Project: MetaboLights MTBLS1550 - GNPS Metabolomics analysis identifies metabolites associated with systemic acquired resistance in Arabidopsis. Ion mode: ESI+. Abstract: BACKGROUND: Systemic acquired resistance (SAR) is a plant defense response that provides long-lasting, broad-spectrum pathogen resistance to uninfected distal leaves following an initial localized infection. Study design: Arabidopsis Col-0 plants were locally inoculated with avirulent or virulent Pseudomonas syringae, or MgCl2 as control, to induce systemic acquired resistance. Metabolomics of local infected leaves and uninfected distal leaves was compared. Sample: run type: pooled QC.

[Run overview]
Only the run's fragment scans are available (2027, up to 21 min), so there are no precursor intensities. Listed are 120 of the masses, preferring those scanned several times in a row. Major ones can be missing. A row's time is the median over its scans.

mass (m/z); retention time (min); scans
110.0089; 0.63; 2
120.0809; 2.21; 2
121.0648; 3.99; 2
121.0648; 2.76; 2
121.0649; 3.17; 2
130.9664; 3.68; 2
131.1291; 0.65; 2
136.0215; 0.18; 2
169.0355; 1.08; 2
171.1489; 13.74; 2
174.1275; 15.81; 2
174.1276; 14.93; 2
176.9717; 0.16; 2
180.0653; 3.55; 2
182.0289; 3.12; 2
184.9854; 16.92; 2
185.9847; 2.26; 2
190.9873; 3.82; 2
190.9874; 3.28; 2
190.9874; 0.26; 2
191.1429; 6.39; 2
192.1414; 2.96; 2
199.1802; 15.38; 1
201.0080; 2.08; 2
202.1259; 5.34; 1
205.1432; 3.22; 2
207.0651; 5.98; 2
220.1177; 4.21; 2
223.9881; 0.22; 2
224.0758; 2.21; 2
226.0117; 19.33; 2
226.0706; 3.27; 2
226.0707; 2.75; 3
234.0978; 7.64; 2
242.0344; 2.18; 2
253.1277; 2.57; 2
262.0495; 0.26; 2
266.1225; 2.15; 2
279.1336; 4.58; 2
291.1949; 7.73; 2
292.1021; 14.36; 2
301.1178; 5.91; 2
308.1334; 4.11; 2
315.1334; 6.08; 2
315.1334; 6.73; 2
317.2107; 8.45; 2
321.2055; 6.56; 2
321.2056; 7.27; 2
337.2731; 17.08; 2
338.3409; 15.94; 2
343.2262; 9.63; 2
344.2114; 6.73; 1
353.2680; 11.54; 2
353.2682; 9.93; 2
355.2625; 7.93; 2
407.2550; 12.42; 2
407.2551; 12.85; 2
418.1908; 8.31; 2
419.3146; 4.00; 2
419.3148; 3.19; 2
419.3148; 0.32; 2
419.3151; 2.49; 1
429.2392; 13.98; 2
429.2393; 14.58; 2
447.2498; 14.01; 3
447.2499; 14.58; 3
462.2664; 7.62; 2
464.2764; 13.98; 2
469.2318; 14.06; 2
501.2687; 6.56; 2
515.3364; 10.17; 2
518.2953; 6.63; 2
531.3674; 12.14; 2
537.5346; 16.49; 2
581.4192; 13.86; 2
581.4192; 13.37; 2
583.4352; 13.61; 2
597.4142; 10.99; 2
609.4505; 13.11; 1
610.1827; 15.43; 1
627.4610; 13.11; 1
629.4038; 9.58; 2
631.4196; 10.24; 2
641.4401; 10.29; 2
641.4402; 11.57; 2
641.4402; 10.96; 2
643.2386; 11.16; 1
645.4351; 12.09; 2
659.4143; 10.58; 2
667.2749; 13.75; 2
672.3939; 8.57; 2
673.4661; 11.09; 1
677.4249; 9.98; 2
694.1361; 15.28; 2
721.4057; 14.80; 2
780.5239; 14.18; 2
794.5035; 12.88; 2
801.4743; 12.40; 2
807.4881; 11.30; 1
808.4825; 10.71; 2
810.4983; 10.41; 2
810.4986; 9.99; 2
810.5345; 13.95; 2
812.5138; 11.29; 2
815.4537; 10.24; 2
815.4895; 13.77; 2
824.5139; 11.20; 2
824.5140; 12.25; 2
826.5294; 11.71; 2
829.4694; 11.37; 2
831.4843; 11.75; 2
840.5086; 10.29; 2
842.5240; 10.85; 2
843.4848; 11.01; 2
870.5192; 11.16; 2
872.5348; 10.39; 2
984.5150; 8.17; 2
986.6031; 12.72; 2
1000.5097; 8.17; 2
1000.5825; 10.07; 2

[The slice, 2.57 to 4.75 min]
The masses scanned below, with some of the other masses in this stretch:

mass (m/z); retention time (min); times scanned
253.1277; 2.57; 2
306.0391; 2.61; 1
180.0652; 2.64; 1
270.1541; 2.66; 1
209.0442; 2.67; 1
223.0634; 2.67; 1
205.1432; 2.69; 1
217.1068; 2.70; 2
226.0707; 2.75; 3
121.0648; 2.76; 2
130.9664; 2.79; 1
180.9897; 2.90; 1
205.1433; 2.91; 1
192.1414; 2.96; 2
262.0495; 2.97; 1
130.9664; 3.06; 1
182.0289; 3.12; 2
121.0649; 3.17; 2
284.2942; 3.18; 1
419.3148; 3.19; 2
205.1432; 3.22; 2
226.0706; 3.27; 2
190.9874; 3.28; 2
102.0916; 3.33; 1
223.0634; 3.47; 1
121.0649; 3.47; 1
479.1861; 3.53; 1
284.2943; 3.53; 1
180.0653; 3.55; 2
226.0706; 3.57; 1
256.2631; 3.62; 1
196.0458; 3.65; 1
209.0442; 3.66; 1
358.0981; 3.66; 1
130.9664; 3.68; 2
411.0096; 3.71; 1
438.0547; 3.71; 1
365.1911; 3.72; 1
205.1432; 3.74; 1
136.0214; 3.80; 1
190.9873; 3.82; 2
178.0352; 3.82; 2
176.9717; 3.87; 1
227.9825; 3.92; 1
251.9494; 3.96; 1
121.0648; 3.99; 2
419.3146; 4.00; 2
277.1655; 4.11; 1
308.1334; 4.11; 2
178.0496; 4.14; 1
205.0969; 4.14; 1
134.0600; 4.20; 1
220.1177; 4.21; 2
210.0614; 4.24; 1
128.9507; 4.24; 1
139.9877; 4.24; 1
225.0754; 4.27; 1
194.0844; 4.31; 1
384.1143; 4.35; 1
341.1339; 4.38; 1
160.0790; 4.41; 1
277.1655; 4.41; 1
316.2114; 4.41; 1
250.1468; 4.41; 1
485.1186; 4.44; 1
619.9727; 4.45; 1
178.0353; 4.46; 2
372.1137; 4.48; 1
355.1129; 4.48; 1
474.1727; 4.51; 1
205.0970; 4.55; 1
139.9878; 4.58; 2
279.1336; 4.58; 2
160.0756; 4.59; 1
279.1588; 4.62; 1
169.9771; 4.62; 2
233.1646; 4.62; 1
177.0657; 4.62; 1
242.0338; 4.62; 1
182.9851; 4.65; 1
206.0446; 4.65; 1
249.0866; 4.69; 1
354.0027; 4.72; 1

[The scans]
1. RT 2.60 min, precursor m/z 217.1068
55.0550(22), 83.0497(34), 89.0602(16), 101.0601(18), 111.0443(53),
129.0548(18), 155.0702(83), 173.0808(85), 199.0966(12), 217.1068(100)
Ion formula C10H17O5+; adduct and structure open. (p = 0.99).
Assigned peaks: 217.1068 C10H17O5+ precursor | 199.0966 C10H15O4+ loss of H2O | 173.0808 C8H13O4+ loss of C2H4O | 155.0702 C8H11O3+ loss of C2H6O2 | 129.0548 C6H9O3+ loss of C4H8O2 | 111.0443 C6H7O2+ | 101.0601 C5H9O2+ | 89.0602 C4H9O2+ | 83.0497 C5H7O+ | 55.0550 C4H7+

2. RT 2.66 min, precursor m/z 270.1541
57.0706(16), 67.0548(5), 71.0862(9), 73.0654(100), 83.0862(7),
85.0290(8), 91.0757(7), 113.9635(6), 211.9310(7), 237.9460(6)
Candidate ion formulas, none certain: C10H24NO7+ 0.52. Top candidate: [M+NH4]+ of C10H20O7. Assuming C10H24NO7+: fragment formulas: 91.0757 C4H11O2+, 85.0290 C4H5O2+, 83.0862 C6H11+, 73.0654 C4H9O+, 71.0862 C5H11+, 67.0548 C5H7+, 57.0706 C4H9+. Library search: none. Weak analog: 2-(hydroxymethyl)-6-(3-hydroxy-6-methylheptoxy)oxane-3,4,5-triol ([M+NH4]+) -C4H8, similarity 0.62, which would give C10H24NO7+.

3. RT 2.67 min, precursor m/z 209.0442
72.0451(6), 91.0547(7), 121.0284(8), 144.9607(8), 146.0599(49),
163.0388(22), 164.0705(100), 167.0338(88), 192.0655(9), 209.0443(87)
Ion formula C10H9O5+; adduct and structure open.

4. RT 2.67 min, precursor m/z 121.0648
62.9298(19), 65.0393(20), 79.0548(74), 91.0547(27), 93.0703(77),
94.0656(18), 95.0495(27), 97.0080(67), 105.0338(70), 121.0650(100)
Ion formula C8H9O+; adduct and structure open. (p = 0.99).
Assigned peaks: 121.0650 C8H9O+ precursor | 105.0338 C7H5O+ loss of CH4 | 95.0495 C6H7O+ loss of C2H2 | 93.0703 C7H9+ loss of CO | 91.0547 C7H7+ loss of CH2O | 79.0548 C6H7+ loss of C2H2O | 65.0393 C5H5+ loss of C3H4O

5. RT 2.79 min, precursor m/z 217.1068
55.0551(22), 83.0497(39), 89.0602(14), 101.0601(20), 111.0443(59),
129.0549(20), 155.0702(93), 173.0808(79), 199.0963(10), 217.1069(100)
Ion formula C10H17O5+; adduct and structure open. (p = 0.99).
Assigned peaks: 217.1069 C10H17O5+ precursor | 199.0963 C10H15O4+ loss of H2O | 173.0808 C8H13O4+ loss of C2H4O | 155.0702 C8H11O3+ loss of C2H6O2 | 129.0549 C6H9O3+ loss of C4H8O2 | 111.0443 C6H7O2+ | 101.0601 C5H9O2+ | 89.0602 C4H9O2+ | 83.0497 C5H7O+ | 55.0551 C4H7+

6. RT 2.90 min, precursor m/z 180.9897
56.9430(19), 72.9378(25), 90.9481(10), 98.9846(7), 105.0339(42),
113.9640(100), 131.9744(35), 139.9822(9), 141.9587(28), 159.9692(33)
Reads as inorganic or metal-containing ion. (p = 0.80)

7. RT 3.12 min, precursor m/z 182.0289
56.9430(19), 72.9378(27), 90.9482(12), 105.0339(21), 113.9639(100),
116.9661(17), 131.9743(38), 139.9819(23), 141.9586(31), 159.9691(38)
Reads as inorganic or metal-containing ion. (p = 0.80)

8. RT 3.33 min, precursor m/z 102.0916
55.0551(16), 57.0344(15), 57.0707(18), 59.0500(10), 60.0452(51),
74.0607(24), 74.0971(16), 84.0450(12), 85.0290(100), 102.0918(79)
Tentative composition C5H12NO+. (p = 0.87).
Assigned peaks: 102.0918 C5H12NO+ precursor | 74.0971 C4H12N+ loss of CO | 74.0607 C3H8NO+ loss of C2H4 | 60.0452 C2H6NO+ loss of C3H6 | 59.0500 C3H7O+ loss of C2H5N | 57.0707 C4H9+ loss of CH3NO | 57.0344 C3H5O+ loss of C2H7N | 55.0551 C4H7+ loss of CH5NO

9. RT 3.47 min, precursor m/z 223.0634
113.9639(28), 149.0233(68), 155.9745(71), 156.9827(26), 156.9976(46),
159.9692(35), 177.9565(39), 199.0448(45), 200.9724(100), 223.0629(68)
No confident formula. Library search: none.

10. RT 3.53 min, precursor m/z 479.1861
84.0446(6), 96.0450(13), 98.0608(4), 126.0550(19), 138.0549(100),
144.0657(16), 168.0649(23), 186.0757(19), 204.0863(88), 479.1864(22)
[M+H-H2O]+ of C19H32N2O13; probably (NAG)(NAM)-None, CC(=O)NC1C(OC2C(CO)OC(O)C(NC(C)=O)C2OC(C)C(=O)O)OC(CO)C(O)C1O or a near isomer. (p = 0.82). Class: Organooxygen compounds.
Assigned peaks: 479.1864 C19H31N2O12+ precursor | 204.0863 C8H14NO5+ | 186.0757 C8H12NO4+ | 168.0649 C8H10NO3+ | 144.0657 C6H10NO3+ | 138.0549 C7H8NO2+ | 126.0550 C6H8NO2+ | 98.0608 C5H8NO+ | 96.0450 C5H6NO+ | 84.0446 C4H6NO+
Chance of each structure: (NAG)(NAM)-None, CC(=O)NC1C(OC2C(CO)OC(O)C(NC(C)=O)C2OC(C)C(=O)O)OC(CO)C(O)C1O as [M+H-H2O]+: 0.48 | (NAG)(anNAM)-None, CC(=O)NC1C(OC2C3COC(O3)C(NC(C)=O)C2OC(C)C(=O)O)OC(CO)C(O)C1O as [M+H]+: 0.07 | beta-MurNAc-(1->4)-GlcpNAc, CC(=O)NC1C(O)OC(CO)C(OC2OC(CO)C(O)C(OC(C)C(=O)O)C2NC(C)=O)C1O as [M+H-H2O]+: 0.07 | CC(=O)NC1C(OC(=O)C(C)OC2C(O)C(CO)OC(O)C2NC(C)=O)OC(CO)C(O)C1O as [M+H-H2O]+: 0.03 | other: 0.35

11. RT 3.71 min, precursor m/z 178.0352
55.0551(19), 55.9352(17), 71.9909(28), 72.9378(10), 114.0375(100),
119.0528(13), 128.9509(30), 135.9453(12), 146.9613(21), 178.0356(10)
[M+H]+ of C6H11NOS2, probably sulforaphane, C[S+]([O-])CCCCN=C=S. (p = 0.75).
Assigned peaks: 178.0356 C6H12NOS2+ precursor | 119.0528 C5H11OS+ (*CCCC[S+](C)[O-]) | 114.0375 C5H8NS+ (*CCCCN=C=S) | 71.9909 C2H2NS+ | 55.0551 C4H7+
Chance of each structure for C6H11NOS2 [M+H]+: sulforaphane, C[S+]([O-])CCCCN=C=S: 0.75 | other: 0.25

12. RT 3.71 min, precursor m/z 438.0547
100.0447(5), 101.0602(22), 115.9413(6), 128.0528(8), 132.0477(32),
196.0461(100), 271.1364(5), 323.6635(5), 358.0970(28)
[M+H]+ of C12H23NO10S3, probably Glucoraphanin, C[S+]([O-])CCCCC(=NOS(=O)(=O)O)SC1OC(CO)C(O)C(O)C1O. (p = 0.72). Class: Organooxygen compounds.
Assigned peaks: 132.0477 C5H10NOS+ | 128.0528 C6H10NS+ | 101.0602 C5H9O2+
Chance of each structure for C12H23NO10S3 [M+H]+: Glucoraphanin, C[S+]([O-])CCCCC(=NOS(=O)(=O)O)SC1OC(CO)C(O)C(O)C1O: 0.72 | CC(CCC(=NOS(=O)(=O)O)SC1OC(CO)C(O)C(O)C1O)S(C)=O: 0.05 | other: 0.23

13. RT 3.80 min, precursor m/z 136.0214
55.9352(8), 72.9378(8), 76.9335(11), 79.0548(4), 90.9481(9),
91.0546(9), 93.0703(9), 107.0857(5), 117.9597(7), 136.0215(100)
Reads as inorganic or metal-containing ion. This scan alone may not settle the call. (p = 0.78)

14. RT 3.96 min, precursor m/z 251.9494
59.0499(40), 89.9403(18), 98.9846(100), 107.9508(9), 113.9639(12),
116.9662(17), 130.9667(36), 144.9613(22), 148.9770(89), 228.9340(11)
Reads as inorganic or metal-containing ion. (p = 0.80)

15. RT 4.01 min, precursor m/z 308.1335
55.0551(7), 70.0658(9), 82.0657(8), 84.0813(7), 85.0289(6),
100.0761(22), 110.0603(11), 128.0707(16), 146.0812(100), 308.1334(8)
Ion formula C12H22NO8+; adduct and structure open. (p = 0.99).
Assigned peaks: 308.1334 C12H22NO8+ precursor | 146.0812 C6H12NO3+ | 128.0707 C6H10NO2+ | 110.0603 C6H8NO+ | 100.0761 C5H10NO+ | 85.0289 C4H5O2+ | 84.0813 C5H10N+ | 82.0657 C5H8N+ | 70.0658 C4H8N+ | 55.0551 C4H7+

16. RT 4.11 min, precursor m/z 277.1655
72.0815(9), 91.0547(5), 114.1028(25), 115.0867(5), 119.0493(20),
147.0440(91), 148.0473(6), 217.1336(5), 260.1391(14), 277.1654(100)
C14H20N4O2, seen as [M+H]+. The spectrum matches Coumaroyl agmatine, C(N)(N)=NCCCCNC(=O)C=Cc1ccc(O)cc1 (MSI level 2). Belongs to Phenylpropanoids and polyketides > Cinnamic acids and derivatives.
Assigned peaks: 277.1654 C14H21N4O2+ precursor | 260.1391 C14H18N3O2+ loss of NH3 | 217.1336 C13H17N2O+ loss of CH4N2O | 147.0440 C9H7O2+ coumaroyl acylium | 119.0493 C8H7O+ (*C=Cc1ccc(O)cc1) | 115.0867 C5H11N2O+ | 114.1028 C5H12N3+ (*CCCCN=C(N)N) | 91.0547 C7H7+ benzyl/tropylium | 72.0815 C4H10N+

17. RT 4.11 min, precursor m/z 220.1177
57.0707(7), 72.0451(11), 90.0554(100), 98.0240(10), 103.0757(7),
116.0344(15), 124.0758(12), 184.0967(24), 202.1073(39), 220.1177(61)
Level 2: pantothenic acid | C9H17NO5 | [M+H]+ | CC(C)(CO)C(O)C(=O)NCCC(=O)O.
Assigned peaks: 220.1177 C9H18NO5+ precursor | 202.1073 C9H16NO4+ loss of H2O | 184.0967 C9H14NO3+ loss of 2 H2O | 124.0758 C7H10NO+ | 116.0344 C4H6NO3+ (*C(=O)NCCC(=O)O) | 103.0757 C5H11O2+ (*C(O)C(C)(C)CO) | 98.0240 C4H4NO2+ | 90.0554 C3H8NO2+ | 72.0451 C3H6NO+ | 57.0707 C4H9+

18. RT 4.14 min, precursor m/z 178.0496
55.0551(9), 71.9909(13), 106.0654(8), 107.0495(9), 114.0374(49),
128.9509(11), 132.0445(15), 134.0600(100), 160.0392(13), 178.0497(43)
Likely formula C9H7NO3 ([M+H]+, ion C9H8NO3+). (p = 1.00). Class: Indoles and derivatives.
Assigned peaks: 178.0497 C9H8NO3+ precursor | 160.0392 C9H6NO2+ loss of H2O | 134.0600 C8H8NO+ loss of CO2 | 132.0445 C8H6NO+ loss of CH2O2 | 107.0495 C7H7O+ loss of C2HNO2 | 106.0654 C7H8N+ loss of C2O3

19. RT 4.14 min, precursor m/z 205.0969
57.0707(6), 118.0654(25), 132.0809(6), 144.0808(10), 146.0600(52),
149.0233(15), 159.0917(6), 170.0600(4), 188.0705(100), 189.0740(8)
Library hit: Tryptophan; C11H12N2O2; [M+H]+; [nH]1cc(CC(N)C(=O)O)c2ccccc12. Could also be O=C(O)CNCc1c[nH]c2ccccc12. Belongs to Indoles and derivatives.
Assigned peaks: 188.0705 C11H10NO2+ loss of NH3 | 170.0600 C11H8NO+ loss of H2O + NH3 | 159.0917 C10H11N2+ loss of CH2O2 | 146.0600 C9H8NO+ loss of C2H5NO | 144.0808 C10H10N+ loss of CH3NO2 | 132.0809 C9H10N+ loss of C2H3NO2 | 118.0654 C8H8N+ loss of C3H5NO2

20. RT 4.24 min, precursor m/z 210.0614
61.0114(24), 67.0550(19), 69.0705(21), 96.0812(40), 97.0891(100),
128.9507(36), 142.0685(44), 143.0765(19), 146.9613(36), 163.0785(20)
Candidate ion formulas, none certain: C7H16NO2S2+ 0.33. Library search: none.

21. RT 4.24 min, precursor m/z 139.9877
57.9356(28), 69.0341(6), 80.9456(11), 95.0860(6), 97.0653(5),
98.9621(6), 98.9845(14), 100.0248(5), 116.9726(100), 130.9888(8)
No confident formula. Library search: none.

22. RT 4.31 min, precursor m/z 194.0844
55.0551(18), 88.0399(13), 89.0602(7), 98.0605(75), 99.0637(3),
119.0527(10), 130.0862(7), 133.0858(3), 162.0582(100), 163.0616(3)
Likely formula C7H15NO3S ([M+H]+, ion C7H16NO3S+). (p = 0.96).
Assigned peaks: 162.0582 C6H12NO2S+ loss of CH4O | 130.0862 C6H12NO2+ loss of CH4OS | 119.0527 C5H11OS+ loss of C2H5NO2 | 98.0605 C5H8NO+ | 89.0602 C4H9O2+ | 88.0399 C3H6NO2+ | 55.0551 C4H7+
Chance of each structure for C7H15NO3S [M+H]+: COC(=O)NCCCC[S+](C)[O-] (in silico): 0.15 | other: 0.85

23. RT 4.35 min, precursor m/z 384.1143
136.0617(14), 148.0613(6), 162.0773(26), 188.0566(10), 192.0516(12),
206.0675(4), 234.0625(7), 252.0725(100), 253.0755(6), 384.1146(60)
Putatively S-N6-succinyladenosine (C14H17N5O8, [M+H]+): O=C(O)CC(Nc1ncnc2c1ncn2C1OC(CO)C(O)C1O)C(=O)O.
Assigned peaks: 384.1146 C14H18N5O8+ precursor | 234.0625 C9H8N5O3+ | 206.0675 C8H8N5O2+

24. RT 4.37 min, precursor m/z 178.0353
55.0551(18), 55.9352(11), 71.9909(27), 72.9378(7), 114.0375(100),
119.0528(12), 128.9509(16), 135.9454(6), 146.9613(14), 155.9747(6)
[M+H]+ of C6H11NOS2, probably sulforaphane, C[S+]([O-])CCCCN=C=S. (p = 0.75).
Assigned peaks: 119.0528 C5H11OS+ (*CCCC[S+](C)[O-]) | 114.0375 C5H8NS+ (*CCCCN=C=S) | 71.9909 C2H2NS+ | 55.0551 C4H7+
Chance of each structure for C6H11NOS2 [M+H]+: sulforaphane, C[S+]([O-])CCCCN=C=S: 0.75 | other: 0.25

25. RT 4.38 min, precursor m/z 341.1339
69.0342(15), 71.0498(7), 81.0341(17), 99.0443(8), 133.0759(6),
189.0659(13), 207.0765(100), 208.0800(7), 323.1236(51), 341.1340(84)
Likely formula C15H20N2O7 ([M+H]+, ion C15H21N2O7+). (p = 0.97).
Assigned peaks: 341.1340 C15H21N2O7+ precursor | 323.1236 C15H19N2O6+ loss of H2O | 207.0765 C10H11N2O3+ | 189.0659 C10H9N2O2+ | 133.0759 C8H9N2+ | 99.0443 C5H7O2+ | 81.0341 C5H5O+ | 71.0498 C4H7O+ | 69.0342 C4H5O+

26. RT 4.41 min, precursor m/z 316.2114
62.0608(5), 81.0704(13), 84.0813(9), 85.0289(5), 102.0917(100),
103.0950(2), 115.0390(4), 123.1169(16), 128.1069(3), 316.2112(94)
Likely formula C16H29NO5 ([M+H]+, ion C16H30NO5+). (p = 0.90). Class: Fatty Acyls.
Assigned peaks: 316.2112 C16H30NO5+ precursor | 123.1169 C9H15+ | 115.0390 C5H7O3+ | 102.0917 C5H12NO+ | 85.0289 C4H5O2+ | 84.0813 C5H10N+ | 81.0704 C6H9+ | 62.0608 C2H8NO+
Chance of each structure for C16H29NO5 [M+H]+: COC(=O)CCC(=O)OCCN1C(C)(C)CC(O)CC1(C)C: 0.11 | CC1(C)CC(OC(=O)CCCC(=O)O)CC(C)(C)N1CCO (in silico): 0.03 | COC(=O)CCC(=O)OC1CC(C)(C)N(CCO)C(C)(C)C1 (in silico): 0.03 | other: 0.83

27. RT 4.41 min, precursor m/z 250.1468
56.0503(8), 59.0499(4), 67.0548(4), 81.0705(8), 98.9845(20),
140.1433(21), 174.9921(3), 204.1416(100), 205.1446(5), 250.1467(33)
Tentatively (9-amino-9-carboxynonyl)-methyl-oxidosulfanium, C[S+]([O-])CCCCCCCCC(N)C(=O)O (C11H23NO3S, [M+H]+). (p = 0.64).
Assigned peaks: 250.1467 C11H24NO3S+ precursor | 204.1416 C10H22NOS+ loss of CH2O2 | 140.1433 C9H18N+ | 81.0705 C6H9+ | 67.0548 C5H7+ | 56.0503 C3H6N+
Chance of each structure for C11H23NO3S [M+H]+: (9-amino-9-carboxynonyl)-methyl-oxidosulfanium, C[S+]([O-])CCCCCCCCC(N)C(=O)O: 0.64 | other: 0.36

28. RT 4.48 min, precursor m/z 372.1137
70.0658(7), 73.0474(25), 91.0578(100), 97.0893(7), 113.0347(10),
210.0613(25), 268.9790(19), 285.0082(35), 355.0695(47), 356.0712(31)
Neutral losses: C6H10O5 to 210.0613. Fragments with one fitting formula: 113.0347 C4H5N2O2+, 70.0658 C4H8N+. No confident formula. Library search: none.

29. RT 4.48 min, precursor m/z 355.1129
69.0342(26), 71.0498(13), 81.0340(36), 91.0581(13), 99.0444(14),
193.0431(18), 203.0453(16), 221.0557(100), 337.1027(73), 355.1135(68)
Likely formula C15H18N2O8 ([M+H]+, ion C15H19N2O8+). (p = 0.94).
Assigned peaks: 355.1135 C15H19N2O8+ precursor | 337.1027 C15H17N2O7+ loss of H2O | 221.0557 C10H9N2O4+ | 203.0453 C10H7N2O3+ | 99.0444 C5H7O2+ | 81.0340 C5H5O+ | 71.0498 C4H7O+ | 69.0342 C4H5O+

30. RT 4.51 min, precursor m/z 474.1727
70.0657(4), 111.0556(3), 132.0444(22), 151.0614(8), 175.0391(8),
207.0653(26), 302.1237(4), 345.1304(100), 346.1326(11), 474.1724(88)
Tentatively Folinic acid, Nc1nc(=O)c2c([nH]1)NCC(CNc1ccc(C(=O)NC(CCC(=O)O)C(=O)O)cc1)N2C=O (C20H23N7O7, [M+H]+). (p = 0.68).
Assigned peaks: 474.1724 C20H24N7O7+ precursor | 345.1304 C15H17N6O4+ | 302.1237 C13H20NO7+ | 207.0653 C11H11O4+ | 175.0391 C10H7O3+ | 132.0444 C8H6NO+ | 70.0657 C4H8N+
Chance of each structure for C20H23N7O7 [M+H]+: Folinic acid, Nc1nc(=O)c2c([nH]1)NCC(CNc1ccc(C(=O)NC(CCC(=O)O)C(=O)O)cc1)N2C=O: 0.68 | other: 0.32

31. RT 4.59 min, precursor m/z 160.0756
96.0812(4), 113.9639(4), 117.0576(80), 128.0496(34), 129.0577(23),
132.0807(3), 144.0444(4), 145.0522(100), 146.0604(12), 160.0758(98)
Ion formula C10H10NO+; adduct and structure open. (p = 0.99).
Assigned peaks: 160.0758 C10H10NO+ precursor | 146.0604 C9H8NO+ loss of CH2 | 145.0522 C9H7NO+• | 129.0577 C9H7N+• | 128.0496 C9H6N+ loss of CH4O | 117.0576 C8H7N+•

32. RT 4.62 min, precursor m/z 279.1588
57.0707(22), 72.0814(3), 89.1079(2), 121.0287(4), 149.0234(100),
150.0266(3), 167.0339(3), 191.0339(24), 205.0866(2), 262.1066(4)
Likely formula C16H22O4 ([M+H]+, ion C16H23O4+). (p = 0.97). Class: Benzene and substituted derivatives.
Assigned peaks: 149.0234 C8H5O3+ | 57.0707 C4H9+

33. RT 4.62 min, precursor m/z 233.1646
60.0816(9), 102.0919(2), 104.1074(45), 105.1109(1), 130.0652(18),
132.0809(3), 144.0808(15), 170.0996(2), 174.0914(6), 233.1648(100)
Tentative composition C14H21N2O+. (p = 0.85).
Assigned peaks: 233.1648 C14H21N2O+ precursor | 174.0914 C11H12NO+ loss of C3H9N | 144.0808 C10H10N+ loss of C4H11NO | 132.0809 C9H10N+ | 130.0652 C9H8N+ | 104.1074 C5H14NO+ | 102.0919 C5H12NO+ | 60.0816 C3H10N+

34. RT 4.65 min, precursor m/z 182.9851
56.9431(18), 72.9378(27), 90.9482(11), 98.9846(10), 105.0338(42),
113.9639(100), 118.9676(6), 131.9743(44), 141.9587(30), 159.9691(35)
Reads as inorganic or metal-containing ion. (p = 0.80)

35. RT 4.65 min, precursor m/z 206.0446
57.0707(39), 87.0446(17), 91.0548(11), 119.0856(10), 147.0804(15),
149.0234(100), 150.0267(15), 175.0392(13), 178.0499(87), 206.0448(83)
Ion formula C10H8NO4+; adduct and structure open. (p = 0.98).
Assigned peaks: 206.0448 C10H8NO4+ precursor | 178.0499 C9H8NO3+ loss of CO | 149.0234 C8H5O3+ loss of C2H3NO | 91.0548 C7H7+

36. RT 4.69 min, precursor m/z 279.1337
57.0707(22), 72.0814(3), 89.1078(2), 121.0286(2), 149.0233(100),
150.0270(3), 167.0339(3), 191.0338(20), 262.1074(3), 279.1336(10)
Tentative composition C14H19N2O4+. The call may need more than this one scan. (p = 0.79).
Assigned peaks: 279.1336 C14H19N2O4+ precursor | 191.0338 C10H7O4+ loss of C4H12N2 | 149.0233 C8H5O3+ | 57.0707 C4H9+
Chance of each structure for C14H18N2O4 [M+H]+: prolyltyrosine, O=C(O)C(Cc1ccc(O)cc1)NC(=O)C1CCCN1: 0.33 | other: 0.67

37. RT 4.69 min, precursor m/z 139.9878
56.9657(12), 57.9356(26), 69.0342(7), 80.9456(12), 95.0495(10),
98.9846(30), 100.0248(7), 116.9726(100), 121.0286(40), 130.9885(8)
No confident formula. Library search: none.

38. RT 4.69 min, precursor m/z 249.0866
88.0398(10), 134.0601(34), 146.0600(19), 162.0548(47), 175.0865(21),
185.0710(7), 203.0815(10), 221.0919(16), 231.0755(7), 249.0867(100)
Likely formula C12H12N2O4 ([M+H]+, ion C12H13N2O4+). (p = 0.83).
Assigned peaks: 249.0867 C12H13N2O4+ precursor | 221.0919 C11H13N2O3+ loss of CO | 203.0815 C11H11N2O2+ loss of CH2O2 | 185.0710 C11H9N2O+ loss of CH2O2 + H2O | 175.0865 C10H11N2O+ loss of C2H2O3 | 162.0548 C9H8NO2+ loss of C3H5NO2 | 146.0600 C9H8NO+ | 134.0601 C8H8NO+ | 88.0398 C3H6NO2+

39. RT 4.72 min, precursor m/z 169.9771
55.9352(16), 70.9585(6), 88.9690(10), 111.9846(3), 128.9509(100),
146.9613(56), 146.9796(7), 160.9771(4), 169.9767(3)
Reads as inorganic or metal-containing ion. (p = 0.80)

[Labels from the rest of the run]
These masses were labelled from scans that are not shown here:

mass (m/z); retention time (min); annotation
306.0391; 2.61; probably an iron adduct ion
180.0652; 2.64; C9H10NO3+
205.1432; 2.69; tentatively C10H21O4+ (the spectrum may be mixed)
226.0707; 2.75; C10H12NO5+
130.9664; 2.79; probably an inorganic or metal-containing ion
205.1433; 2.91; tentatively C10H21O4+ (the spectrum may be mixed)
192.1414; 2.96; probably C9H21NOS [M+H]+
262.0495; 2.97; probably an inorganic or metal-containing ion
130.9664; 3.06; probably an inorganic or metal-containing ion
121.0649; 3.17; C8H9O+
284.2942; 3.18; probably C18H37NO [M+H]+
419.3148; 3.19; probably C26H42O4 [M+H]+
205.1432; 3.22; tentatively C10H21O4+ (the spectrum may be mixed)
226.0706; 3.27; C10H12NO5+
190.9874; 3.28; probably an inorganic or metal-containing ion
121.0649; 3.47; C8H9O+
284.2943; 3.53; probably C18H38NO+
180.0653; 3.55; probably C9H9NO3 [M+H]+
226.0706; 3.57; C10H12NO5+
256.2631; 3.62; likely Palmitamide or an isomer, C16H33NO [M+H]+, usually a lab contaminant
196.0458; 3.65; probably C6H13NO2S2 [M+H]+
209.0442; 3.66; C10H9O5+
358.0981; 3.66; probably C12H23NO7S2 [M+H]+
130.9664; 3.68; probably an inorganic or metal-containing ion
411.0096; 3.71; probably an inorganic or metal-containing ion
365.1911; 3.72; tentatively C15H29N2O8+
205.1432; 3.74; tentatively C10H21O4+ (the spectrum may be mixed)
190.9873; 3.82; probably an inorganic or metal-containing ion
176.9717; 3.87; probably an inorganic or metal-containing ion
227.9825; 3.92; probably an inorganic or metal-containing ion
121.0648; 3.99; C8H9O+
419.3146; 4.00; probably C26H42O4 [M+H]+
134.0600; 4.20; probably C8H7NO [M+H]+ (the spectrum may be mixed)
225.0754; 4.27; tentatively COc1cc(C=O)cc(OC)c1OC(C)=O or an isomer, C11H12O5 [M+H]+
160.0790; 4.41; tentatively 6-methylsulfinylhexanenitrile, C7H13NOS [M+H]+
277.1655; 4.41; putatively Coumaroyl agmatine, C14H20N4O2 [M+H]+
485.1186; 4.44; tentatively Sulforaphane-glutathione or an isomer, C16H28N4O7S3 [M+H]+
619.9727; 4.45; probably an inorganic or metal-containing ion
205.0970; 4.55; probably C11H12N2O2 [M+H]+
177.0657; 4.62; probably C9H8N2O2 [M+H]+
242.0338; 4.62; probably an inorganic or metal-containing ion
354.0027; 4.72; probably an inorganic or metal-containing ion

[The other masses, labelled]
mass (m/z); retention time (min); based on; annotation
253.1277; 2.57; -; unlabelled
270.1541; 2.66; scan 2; unlabelled
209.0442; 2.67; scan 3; probably C10H9O5+
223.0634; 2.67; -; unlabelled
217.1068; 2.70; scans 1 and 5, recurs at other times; C10H17O5+ (perhaps background, or a peak's tail)
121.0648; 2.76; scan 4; C8H9O+
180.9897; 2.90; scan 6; probably an inorganic or metal-containing ion
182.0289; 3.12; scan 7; probably an inorganic or metal-containing ion
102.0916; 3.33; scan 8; tentatively C5H12NO+
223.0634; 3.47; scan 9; unlabelled
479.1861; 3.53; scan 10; likely (NAG)(NAM)-None or an isomer, C19H32N2O13 [M+H-H2O]+
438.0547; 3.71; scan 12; likely Glucoraphanin, C12H23NO10S3 [M+H]+
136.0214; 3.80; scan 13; probably an inorganic or metal-containing ion
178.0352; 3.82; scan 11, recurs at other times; likely sulforaphane, C6H11NOS2 [M+H]+ (perhaps background, or a peak's tail)
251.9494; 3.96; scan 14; probably an inorganic or metal-containing ion
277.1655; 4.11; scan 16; putatively Coumaroyl agmatine, C14H20N4O2 [M+H]+
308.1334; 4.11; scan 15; C12H22NO8+
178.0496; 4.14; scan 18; probably C9H7NO3 [M+H]+
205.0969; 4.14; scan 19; putatively Tryptophan or an isomer, C11H12N2O2 [M+H]+
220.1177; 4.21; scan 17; putatively pantothenic acid, C9H17NO5 [M+H]+
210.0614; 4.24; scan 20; unlabelled
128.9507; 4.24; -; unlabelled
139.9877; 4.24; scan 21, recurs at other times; unlabelled (perhaps background, or a peak's tail)
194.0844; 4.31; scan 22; probably C7H15NO3S [M+H]+
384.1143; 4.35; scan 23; putatively S-N6-succinyladenosine, C14H17N5O8 [M+H]+
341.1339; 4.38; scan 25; probably C15H20N2O7 [M+H]+
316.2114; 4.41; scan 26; probably C16H29NO5 [M+H]+
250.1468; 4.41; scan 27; tentatively (9-amino-9-carboxynonyl)-methyl-oxidosulfanium, C11H23NO3S [M+H]+
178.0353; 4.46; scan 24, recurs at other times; likely sulforaphane, C6H11NOS2 [M+H]+ (perhaps background, or a peak's tail)
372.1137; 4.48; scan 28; unlabelled
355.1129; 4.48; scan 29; probably C15H18N2O8 [M+H]+
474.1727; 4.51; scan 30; tentatively Folinic acid, C20H23N7O7 [M+H]+
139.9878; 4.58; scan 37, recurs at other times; unlabelled (perhaps background, or a peak's tail)
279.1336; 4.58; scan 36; tentatively C14H19N2O4+
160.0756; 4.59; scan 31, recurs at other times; C10H10NO+ (perhaps background, or a peak's tail)
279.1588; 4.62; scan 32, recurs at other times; probably C16H22O4 [M+H]+ (perhaps background, or a peak's tail)
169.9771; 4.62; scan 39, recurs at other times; probably an inorganic or metal-containing ion (perhaps background, or a peak's tail)
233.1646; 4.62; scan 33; tentatively C14H21N2O+
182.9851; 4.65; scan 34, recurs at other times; probably an inorganic or metal-containing ion (perhaps background, or a peak's tail)
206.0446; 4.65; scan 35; C10H8NO4+
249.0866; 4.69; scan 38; probably C12H12N2O4 [M+H]+